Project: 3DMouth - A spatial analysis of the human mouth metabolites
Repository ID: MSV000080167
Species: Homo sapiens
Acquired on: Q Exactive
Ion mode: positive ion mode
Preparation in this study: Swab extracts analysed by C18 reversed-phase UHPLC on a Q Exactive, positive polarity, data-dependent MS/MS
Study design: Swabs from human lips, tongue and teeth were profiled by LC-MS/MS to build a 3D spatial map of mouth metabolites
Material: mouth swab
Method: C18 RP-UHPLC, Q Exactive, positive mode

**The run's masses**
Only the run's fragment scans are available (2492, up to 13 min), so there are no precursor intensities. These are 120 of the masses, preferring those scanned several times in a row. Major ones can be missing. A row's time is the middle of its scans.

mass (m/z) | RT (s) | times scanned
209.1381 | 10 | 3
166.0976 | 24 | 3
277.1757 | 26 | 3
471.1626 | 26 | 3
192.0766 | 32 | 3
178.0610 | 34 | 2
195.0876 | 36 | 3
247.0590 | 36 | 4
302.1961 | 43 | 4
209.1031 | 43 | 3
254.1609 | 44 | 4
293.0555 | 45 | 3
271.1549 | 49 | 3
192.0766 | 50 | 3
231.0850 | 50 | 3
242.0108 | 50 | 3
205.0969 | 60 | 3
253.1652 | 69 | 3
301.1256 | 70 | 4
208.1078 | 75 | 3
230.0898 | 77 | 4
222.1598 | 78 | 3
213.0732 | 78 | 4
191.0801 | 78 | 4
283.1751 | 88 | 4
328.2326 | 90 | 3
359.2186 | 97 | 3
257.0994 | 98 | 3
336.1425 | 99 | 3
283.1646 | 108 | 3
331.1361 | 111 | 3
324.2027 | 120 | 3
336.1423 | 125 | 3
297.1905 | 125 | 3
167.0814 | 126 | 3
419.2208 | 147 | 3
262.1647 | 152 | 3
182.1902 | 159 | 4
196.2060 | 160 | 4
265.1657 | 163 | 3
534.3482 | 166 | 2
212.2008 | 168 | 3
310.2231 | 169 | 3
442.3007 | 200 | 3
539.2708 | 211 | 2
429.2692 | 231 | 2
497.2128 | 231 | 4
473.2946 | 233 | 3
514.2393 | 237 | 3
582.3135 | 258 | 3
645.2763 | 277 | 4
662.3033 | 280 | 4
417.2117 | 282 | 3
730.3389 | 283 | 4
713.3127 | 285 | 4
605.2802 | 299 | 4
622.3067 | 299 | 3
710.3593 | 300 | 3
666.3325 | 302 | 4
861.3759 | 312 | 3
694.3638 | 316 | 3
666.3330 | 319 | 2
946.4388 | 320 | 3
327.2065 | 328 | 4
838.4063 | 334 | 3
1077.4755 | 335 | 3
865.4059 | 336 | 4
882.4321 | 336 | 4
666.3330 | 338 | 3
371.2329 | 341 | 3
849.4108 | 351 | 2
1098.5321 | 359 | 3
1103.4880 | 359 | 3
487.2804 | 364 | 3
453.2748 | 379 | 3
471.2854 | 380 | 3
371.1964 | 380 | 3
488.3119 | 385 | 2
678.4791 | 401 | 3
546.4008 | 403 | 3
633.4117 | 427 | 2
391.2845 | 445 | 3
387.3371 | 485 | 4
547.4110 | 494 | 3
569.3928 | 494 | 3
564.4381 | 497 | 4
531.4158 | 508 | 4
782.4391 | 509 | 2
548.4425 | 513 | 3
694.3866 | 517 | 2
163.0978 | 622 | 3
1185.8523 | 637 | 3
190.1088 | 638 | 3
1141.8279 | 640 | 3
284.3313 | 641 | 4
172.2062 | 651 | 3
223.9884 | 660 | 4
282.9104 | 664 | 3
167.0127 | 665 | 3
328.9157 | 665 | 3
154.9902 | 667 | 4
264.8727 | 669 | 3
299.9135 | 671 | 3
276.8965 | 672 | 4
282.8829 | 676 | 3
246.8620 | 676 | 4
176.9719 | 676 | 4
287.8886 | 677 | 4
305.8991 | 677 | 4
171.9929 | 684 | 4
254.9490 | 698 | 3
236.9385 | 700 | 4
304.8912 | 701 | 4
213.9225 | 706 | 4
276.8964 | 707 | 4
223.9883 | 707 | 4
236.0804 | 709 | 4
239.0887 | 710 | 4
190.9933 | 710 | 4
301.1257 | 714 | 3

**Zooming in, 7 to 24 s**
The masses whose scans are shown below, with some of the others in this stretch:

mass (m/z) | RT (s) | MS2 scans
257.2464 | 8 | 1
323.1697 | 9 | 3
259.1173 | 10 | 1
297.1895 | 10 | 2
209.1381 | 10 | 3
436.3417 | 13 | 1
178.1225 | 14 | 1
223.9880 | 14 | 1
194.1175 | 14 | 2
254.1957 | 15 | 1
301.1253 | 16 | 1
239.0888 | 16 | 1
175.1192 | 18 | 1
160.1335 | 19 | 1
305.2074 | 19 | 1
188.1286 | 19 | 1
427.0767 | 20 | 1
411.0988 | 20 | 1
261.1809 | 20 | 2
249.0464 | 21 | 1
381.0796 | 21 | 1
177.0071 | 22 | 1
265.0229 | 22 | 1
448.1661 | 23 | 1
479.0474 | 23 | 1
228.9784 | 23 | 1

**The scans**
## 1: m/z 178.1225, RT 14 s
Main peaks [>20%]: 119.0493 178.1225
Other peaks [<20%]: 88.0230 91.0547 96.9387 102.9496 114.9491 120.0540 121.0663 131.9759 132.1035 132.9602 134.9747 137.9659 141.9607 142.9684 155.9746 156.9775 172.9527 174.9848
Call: Tentative composition C11H16NO+. Confidence 0.87.
Annotated peaks:
91.0547: C7H7+ (C4H9NO lost)
119.0493: C8H7O+ (C3H9N lost)
178.1225: C11H16NO+ precursor

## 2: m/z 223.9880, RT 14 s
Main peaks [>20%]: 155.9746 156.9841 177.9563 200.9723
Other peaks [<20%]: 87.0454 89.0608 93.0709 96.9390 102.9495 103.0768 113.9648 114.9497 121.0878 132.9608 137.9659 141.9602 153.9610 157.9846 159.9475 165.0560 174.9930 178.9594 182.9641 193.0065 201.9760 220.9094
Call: Reads as inorganic or metal-containing ion. Confidence 0.80.

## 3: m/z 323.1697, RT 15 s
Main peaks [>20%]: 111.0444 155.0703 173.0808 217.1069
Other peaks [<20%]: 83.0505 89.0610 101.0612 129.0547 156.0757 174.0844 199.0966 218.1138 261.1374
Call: The ion is C14H27O8+. Confidence 0.98. Likely class: Fatty Acyls.
Annotated peaks:
111.0444: C6H7O2+
129.0547: C6H9O3+
217.1069: C10H17O5+

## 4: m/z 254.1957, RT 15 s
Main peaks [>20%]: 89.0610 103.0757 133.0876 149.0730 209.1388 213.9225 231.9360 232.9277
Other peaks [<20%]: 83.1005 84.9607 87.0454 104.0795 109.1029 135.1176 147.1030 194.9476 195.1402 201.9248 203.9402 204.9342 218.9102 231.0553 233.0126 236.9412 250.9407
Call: Neutral losses: C2H7N to 209.1388. Low-mass fragments fit 135.1176 C10H15+.

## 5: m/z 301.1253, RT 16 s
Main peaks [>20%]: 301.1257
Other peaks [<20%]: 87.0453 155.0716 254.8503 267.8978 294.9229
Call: Tentative composition C12H22NaO7+. A better scan would help confirm this.

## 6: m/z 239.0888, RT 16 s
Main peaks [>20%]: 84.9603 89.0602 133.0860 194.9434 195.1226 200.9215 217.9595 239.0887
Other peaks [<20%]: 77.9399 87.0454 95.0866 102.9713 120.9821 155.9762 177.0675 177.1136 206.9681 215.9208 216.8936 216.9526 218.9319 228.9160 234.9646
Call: Reads as inorganic or metal-containing ion. A better scan would help confirm this. Confidence 0.78.

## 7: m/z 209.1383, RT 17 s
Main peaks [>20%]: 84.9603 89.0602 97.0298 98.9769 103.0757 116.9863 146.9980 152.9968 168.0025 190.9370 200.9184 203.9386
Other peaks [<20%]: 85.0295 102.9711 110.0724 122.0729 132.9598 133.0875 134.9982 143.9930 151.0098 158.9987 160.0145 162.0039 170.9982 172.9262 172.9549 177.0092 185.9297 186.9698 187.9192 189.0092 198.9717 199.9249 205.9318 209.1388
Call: Ion C9H21O5+, likely [M+H]+ of C9H20O5; structure open. Much of the strong signal is not assigned to this ion.

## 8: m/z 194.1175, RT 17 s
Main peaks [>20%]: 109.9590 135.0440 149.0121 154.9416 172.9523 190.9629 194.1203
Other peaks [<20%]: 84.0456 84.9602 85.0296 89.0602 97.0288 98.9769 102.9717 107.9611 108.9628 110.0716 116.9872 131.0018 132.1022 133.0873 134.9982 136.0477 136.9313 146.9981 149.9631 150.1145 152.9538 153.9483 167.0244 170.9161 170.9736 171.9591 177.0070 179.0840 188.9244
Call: Neutral losses: C3H9N to 135.0440. Low-mass fragments fit 97.0288 C5H5O2+, 89.0602 C4H9O2+.

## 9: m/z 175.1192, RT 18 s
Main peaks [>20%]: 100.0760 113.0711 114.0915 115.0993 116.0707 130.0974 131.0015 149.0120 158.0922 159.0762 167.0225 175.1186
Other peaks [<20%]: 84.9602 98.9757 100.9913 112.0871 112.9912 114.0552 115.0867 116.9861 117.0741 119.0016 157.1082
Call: The ion is C6H15N4O2+.

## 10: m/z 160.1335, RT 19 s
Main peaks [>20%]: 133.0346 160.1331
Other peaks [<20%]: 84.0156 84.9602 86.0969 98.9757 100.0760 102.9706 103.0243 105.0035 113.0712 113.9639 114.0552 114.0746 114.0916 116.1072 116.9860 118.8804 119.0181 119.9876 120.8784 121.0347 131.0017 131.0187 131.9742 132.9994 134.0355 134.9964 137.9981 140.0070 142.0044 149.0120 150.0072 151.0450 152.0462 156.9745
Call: Tentative composition C8H18NO2+.

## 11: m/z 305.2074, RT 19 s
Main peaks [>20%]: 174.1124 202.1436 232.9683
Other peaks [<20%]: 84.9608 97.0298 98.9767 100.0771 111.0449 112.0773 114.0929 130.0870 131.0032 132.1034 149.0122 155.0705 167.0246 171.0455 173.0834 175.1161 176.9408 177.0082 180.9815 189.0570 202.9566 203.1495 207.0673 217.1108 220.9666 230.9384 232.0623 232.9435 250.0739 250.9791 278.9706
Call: Ranked ion formulas (unconfirmed): C14H29N2O5+, score 0.09.

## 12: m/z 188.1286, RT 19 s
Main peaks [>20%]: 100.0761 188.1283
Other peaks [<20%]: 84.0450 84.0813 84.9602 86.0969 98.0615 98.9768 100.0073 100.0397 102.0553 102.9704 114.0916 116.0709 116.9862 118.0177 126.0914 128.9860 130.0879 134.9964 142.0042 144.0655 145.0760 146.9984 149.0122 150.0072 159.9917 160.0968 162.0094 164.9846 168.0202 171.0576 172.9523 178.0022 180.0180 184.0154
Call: The ion is C9H18NO3+. A better scan would help confirm this.

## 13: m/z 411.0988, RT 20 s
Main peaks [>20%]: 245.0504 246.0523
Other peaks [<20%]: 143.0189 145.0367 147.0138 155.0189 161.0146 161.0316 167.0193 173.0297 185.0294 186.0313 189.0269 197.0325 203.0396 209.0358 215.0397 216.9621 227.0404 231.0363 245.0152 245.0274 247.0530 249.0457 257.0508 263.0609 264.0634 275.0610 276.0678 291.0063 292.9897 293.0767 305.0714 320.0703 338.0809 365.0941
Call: Ranked ion formulas (unconfirmed): C12H19N4O12+, score 0.33.

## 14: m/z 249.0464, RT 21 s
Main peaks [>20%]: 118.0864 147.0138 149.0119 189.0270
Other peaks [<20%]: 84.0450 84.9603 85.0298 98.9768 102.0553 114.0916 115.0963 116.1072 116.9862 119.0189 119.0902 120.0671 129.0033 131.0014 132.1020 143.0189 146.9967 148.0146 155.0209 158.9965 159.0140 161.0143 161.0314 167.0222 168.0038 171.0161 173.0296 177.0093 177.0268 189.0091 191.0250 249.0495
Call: Neutral losses: C2H4O2 to 189.0270.

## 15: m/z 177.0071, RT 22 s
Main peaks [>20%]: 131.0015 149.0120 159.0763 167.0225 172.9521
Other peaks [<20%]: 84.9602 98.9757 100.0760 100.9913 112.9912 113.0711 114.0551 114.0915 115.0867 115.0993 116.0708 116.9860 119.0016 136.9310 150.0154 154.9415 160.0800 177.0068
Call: Reads as metal adduct ion. Confidence 0.88.

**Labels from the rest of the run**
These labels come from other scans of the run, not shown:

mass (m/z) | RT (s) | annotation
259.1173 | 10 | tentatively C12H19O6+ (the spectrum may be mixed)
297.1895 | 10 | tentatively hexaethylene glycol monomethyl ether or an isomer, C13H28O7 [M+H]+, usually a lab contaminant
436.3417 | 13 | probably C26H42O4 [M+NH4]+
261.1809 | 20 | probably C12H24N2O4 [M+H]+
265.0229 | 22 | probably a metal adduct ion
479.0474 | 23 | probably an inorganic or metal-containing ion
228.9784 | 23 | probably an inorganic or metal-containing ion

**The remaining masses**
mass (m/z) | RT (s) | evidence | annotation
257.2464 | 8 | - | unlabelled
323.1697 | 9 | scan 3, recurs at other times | C14H27O8+ (perhaps background, or a peak's tail)
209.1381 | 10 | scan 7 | probably C9H20O5 [M+H]+ (the spectrum may be mixed)
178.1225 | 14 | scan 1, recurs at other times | tentatively C11H16NO+ (perhaps background, or a peak's tail)
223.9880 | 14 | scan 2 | probably an inorganic or metal-containing ion
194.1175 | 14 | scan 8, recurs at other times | unlabelled (perhaps background, or a peak's tail)
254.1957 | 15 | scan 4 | unlabelled
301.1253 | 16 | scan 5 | tentatively C12H22NaO7+
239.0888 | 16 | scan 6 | probably an inorganic or metal-containing ion
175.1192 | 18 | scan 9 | probably C6H15N4O2+
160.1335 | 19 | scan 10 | tentatively C8H18NO2+
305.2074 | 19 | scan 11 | unlabelled
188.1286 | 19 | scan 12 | probably C9H18NO3+
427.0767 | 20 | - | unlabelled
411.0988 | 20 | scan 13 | unlabelled
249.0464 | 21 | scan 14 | unlabelled
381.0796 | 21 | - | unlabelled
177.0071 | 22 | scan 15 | probably a metal adduct ion
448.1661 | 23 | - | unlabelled